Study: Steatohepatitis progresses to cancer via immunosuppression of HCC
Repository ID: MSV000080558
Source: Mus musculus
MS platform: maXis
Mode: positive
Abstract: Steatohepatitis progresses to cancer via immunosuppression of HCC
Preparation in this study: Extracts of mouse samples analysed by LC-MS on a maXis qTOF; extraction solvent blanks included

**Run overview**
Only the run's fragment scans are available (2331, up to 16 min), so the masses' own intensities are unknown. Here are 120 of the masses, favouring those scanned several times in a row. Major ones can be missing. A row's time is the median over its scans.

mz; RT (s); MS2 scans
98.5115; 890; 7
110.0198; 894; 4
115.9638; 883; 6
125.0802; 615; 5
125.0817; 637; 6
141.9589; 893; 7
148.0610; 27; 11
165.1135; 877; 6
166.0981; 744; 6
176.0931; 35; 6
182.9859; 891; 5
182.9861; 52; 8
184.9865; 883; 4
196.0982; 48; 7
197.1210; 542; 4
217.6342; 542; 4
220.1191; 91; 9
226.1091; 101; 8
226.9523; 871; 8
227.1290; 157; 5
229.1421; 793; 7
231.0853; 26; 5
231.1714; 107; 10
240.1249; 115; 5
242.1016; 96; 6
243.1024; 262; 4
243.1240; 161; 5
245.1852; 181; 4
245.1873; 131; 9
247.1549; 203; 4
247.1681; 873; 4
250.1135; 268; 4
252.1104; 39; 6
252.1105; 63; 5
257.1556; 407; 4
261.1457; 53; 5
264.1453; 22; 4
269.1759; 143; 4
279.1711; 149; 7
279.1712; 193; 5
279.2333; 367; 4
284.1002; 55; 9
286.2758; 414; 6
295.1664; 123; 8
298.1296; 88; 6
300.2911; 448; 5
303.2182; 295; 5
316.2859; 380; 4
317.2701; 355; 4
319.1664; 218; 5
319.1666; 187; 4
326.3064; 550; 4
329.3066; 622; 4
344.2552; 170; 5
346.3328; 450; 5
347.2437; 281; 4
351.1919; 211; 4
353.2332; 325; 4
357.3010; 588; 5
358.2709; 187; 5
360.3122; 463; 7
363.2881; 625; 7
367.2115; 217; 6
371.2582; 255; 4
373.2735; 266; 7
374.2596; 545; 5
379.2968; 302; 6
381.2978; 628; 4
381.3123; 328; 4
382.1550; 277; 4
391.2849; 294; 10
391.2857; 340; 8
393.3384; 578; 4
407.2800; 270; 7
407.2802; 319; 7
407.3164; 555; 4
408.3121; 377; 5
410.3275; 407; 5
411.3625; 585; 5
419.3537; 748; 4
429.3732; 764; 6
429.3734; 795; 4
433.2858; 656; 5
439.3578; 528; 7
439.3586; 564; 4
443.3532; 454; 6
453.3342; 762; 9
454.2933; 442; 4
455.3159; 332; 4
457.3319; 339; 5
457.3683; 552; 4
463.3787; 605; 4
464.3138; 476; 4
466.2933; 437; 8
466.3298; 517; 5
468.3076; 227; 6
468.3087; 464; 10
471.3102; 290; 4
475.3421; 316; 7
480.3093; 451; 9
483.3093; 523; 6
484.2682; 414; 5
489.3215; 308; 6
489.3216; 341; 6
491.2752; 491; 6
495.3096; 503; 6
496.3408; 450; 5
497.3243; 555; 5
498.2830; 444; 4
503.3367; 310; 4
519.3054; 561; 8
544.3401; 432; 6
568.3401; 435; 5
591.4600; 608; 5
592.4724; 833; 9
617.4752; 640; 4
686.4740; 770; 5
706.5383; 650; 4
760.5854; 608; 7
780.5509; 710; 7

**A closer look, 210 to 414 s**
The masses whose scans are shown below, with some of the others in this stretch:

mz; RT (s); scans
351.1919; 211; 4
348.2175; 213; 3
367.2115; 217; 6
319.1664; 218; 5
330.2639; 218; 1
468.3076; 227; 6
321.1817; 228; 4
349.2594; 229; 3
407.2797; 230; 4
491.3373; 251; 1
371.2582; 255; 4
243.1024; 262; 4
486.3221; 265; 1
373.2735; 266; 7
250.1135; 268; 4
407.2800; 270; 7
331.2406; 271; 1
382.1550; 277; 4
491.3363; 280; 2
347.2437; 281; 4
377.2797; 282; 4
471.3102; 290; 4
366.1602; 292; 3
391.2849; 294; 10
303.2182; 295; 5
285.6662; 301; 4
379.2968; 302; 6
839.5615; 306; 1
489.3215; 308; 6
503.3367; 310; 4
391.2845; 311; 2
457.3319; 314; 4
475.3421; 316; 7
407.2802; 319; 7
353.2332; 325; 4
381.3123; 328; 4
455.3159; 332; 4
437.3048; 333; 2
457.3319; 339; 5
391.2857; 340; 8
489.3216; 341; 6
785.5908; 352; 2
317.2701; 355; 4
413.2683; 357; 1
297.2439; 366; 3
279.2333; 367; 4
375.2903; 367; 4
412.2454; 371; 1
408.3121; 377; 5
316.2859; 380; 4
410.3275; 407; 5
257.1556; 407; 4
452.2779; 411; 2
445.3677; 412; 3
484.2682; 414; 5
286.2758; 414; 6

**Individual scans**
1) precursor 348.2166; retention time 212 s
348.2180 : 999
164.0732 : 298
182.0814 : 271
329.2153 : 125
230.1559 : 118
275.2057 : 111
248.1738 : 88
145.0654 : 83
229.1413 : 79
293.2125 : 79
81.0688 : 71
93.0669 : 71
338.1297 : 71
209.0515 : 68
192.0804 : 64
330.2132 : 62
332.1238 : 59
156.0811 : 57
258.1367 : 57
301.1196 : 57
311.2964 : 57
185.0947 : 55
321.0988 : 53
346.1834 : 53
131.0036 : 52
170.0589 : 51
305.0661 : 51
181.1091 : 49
Ion formula probably C20H30NO4+. A better scan would help confirm this.

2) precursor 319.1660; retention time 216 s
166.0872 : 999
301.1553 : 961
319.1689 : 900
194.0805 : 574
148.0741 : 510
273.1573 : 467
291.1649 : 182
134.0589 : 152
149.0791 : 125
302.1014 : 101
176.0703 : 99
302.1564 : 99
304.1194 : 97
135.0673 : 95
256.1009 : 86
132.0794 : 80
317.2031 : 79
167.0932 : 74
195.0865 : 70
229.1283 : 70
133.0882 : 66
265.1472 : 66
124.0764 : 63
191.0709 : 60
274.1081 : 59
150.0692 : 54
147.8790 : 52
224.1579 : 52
C17H23N2O4+; most likely C17H22N2O4 as [M+H]+. No structure assigned. Estimated probability 0.92.

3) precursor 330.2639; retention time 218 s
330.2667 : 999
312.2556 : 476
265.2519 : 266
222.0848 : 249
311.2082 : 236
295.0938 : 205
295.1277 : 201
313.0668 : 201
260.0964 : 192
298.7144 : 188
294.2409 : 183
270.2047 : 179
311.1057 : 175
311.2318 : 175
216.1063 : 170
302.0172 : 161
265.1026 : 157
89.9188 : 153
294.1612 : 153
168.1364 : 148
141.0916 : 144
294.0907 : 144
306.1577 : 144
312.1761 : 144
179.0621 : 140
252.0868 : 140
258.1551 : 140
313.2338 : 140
Neutral losses: H2O to 312.2556, 2 H2O to 294.2409. Ion formula probably C18H36NO4+. Some main peaks are unassigned, so the spectrum may be mixed.

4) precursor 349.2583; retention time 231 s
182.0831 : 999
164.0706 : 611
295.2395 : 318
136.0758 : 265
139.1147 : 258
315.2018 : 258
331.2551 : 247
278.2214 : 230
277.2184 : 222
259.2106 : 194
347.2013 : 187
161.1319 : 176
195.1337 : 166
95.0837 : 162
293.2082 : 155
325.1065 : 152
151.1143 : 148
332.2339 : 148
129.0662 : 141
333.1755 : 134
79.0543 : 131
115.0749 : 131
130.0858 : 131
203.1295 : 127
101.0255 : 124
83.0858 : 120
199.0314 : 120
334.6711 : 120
Ion formula probably C18H37O6+. A better scan would help confirm this. Some main peaks are unassigned, so the spectrum may be mixed.

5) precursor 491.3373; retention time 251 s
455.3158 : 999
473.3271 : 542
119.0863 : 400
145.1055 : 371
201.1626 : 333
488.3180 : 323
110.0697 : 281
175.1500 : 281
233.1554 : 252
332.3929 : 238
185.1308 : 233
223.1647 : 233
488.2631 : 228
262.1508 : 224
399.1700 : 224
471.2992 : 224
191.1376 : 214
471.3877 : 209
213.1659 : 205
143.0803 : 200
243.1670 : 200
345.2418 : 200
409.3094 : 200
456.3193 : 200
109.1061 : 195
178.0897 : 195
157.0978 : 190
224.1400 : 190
Neutral losses: H2O to 473.3271, 2 H2O to 455.3158. Ion formula probably C29H47O6+.

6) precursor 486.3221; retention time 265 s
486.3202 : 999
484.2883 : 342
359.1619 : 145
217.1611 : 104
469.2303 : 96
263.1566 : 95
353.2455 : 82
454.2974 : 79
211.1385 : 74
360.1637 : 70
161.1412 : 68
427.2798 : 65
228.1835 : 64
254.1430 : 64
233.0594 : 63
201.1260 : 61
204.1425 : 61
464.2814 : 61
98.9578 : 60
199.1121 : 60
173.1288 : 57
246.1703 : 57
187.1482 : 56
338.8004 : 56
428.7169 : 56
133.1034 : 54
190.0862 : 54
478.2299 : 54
Neutral losses: CH4O to 454.2974. Ion formula probably C29H44NO5+. A better scan would help confirm this.

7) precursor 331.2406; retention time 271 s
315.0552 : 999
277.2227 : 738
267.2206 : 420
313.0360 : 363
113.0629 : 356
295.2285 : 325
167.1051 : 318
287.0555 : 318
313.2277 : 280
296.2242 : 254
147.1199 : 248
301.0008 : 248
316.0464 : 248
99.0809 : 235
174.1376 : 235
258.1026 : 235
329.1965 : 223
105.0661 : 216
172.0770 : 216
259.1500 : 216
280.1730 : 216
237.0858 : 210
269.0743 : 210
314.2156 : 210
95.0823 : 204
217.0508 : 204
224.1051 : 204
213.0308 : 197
Neutral losses: NH3 to 314.2156. No formula scored well. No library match.

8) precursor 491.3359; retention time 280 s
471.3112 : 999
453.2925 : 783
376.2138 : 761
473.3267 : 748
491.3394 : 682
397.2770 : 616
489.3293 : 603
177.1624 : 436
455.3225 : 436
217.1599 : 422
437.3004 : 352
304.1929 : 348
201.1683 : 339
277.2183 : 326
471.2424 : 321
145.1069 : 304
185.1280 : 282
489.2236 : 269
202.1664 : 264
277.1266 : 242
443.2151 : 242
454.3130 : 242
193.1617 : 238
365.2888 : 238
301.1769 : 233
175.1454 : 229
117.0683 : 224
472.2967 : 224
Neutral losses: H2O to 473.3267. Ion formula probably C29H47O6+. A better scan would help confirm this. Some main peaks are unassigned, so the spectrum may be mixed.

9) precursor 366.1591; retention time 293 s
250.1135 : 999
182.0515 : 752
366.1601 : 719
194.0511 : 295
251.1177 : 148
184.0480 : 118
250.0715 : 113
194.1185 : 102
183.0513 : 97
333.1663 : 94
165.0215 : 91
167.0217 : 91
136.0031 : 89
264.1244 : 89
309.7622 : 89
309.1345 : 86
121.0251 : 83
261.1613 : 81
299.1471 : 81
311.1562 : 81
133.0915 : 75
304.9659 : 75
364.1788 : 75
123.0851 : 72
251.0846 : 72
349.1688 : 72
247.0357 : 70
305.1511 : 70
C16H24N5O3S+; most likely C16H23N5O3S as [M+H]+. No structure assigned. Estimated probability 0.87. Class: Purine nucleosides. A better scan would help confirm this.
Structure candidates for C16H23N5O3S [M+H]+, most likely first:
- CSc1nc(NCC=C(C)C)c2ncn(C3CC(O)C(CO)O3)c2n1 (in silico) (15%)
- other (85%)

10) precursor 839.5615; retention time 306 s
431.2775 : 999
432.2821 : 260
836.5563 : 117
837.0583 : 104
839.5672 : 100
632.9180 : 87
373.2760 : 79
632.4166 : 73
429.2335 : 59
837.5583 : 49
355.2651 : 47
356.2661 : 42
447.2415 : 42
Composition C48H80NaO10+; not identified further. Estimated probability 1.00. Class: Steroids and steroid derivatives.

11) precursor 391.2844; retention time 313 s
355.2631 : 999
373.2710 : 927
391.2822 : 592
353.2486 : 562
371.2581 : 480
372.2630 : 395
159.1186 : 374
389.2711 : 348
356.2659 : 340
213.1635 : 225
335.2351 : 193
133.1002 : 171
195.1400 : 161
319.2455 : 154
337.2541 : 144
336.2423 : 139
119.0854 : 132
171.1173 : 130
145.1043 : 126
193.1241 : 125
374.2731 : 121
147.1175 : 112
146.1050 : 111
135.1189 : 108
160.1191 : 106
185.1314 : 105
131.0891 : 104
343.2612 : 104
Composition C24H39O4+; not identified further. Estimated probability 1.00. Class: Steroids and steroid derivatives.

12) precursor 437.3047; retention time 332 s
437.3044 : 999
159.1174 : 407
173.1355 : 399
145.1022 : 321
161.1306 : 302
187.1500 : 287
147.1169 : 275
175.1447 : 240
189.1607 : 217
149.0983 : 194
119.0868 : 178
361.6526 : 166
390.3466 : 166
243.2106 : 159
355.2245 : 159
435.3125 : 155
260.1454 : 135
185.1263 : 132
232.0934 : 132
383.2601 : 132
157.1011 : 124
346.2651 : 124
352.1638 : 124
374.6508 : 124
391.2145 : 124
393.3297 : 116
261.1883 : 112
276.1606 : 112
Ion formula probably C29H41O3+.

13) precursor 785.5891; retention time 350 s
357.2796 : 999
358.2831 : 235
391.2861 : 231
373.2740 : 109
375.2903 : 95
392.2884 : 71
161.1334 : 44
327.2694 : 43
Composition C48H81O8+; not identified further. Estimated probability 1.00. Class: Steroids and steroid derivatives.

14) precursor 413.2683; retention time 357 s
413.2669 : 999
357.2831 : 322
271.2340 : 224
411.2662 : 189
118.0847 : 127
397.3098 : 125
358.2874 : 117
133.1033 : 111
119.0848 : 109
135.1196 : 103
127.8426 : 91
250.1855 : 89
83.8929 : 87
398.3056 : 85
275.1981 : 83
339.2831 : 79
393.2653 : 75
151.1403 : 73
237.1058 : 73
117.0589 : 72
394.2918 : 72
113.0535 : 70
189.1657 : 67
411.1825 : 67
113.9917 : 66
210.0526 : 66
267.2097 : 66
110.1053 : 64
Neutral losses: C6H10O4 to 267.2097. Ion formula probably C24H38NaO4+. A better scan would help confirm this.

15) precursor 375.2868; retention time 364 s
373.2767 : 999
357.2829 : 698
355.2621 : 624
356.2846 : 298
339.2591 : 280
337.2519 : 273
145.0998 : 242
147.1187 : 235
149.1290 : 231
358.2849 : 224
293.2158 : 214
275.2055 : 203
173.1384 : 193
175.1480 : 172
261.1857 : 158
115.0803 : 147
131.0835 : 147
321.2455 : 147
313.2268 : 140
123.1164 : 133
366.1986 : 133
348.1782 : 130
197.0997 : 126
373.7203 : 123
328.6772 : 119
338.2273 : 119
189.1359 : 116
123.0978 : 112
Composition C24H39O3+; not identified further. A better scan would help confirm this.

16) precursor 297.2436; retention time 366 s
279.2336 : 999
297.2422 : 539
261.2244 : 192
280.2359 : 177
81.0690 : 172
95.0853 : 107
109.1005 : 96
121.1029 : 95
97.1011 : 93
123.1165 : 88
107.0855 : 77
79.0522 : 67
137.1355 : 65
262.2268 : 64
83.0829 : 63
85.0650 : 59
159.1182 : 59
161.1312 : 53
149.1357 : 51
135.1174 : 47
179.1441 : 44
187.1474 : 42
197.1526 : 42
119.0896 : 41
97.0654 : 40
Composition C18H33O3+; not identified further. Possibly formed in the source. Estimated probability 1.00.

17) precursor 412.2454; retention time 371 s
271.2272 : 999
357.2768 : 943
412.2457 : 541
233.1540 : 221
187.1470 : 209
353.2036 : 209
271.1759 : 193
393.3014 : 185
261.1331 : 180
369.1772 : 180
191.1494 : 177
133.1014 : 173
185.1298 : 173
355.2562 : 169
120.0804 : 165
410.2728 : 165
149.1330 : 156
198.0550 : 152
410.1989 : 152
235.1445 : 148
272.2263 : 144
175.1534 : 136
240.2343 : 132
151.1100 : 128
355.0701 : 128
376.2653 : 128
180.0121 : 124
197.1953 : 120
[M+H]+ of LPE 13:0, C18H38NO7P (rule-based lipid annotation).

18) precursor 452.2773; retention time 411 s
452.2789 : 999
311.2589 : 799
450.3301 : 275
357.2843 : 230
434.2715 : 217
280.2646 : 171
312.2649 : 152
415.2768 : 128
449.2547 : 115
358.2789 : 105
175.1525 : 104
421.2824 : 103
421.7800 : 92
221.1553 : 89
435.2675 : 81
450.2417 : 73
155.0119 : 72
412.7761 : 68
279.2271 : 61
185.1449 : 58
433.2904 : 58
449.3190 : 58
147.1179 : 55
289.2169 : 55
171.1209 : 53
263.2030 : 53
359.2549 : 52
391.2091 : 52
[M+H]+ of LPE 16:1, C21H42NO7P (rule-based lipid annotation).

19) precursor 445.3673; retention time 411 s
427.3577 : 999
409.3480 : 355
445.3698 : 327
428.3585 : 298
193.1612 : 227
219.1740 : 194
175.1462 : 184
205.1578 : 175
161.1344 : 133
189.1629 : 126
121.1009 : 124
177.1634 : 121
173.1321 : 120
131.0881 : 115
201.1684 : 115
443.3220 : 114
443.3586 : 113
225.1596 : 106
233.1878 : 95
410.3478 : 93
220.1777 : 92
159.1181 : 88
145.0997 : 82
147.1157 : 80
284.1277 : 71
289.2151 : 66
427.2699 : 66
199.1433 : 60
Neutral losses: H2O to 427.3577, 2 H2O to 409.3480. C29H49O3+; most likely C29H48O3 as [M+H]+. No structure assigned. Estimated probability 0.77.

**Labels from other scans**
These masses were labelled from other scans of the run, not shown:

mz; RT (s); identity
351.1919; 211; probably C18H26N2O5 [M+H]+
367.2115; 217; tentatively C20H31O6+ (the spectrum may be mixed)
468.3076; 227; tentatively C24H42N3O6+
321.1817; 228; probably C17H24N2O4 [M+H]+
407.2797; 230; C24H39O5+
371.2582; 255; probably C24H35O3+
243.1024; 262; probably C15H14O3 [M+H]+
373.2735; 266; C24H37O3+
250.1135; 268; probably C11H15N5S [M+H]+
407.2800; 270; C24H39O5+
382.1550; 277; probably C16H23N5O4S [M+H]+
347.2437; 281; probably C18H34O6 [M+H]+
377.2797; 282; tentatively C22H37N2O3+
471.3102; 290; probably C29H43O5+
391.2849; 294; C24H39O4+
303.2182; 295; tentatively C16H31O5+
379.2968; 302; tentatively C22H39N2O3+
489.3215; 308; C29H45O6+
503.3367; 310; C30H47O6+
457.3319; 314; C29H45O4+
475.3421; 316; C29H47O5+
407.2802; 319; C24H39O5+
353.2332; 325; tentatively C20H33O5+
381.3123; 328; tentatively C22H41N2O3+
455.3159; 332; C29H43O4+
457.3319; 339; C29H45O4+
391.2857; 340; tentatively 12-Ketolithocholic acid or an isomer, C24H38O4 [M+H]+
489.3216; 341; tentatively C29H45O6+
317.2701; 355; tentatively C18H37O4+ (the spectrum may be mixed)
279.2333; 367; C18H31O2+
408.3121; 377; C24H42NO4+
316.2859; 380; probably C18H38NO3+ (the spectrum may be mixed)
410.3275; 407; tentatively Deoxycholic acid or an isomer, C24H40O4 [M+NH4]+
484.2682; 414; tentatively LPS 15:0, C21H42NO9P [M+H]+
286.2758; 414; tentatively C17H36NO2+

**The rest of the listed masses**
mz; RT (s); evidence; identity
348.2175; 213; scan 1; tentatively C20H30NO4+
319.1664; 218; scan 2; probably C17H22N2O4 [M+H]+
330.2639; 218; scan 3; tentatively C18H36NO4+ (the spectrum may be mixed)
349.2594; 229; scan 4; tentatively C18H37O6+ (the spectrum may be mixed)
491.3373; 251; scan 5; tentatively C29H47O6+
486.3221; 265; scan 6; tentatively C29H44NO5+
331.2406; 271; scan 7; unknown
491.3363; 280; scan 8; tentatively C29H47O6+ (the spectrum may be mixed)
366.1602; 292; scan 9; probably C16H23N5O3S [M+H]+
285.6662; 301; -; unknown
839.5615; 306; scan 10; C48H80NaO10+
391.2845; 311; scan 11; C24H39O4+
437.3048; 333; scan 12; tentatively C29H41O3+
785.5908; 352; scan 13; C48H81O8+
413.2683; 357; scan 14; tentatively C24H38NaO4+
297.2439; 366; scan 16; C18H33O3+
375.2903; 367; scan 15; probably C24H39O3+
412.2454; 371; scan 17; LPE 13:0, C18H38NO7P [M+H]+
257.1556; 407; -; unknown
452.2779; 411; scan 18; LPE 16:1, C21H42NO7P [M+H]+
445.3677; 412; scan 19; probably C29H48O3 [M+H]+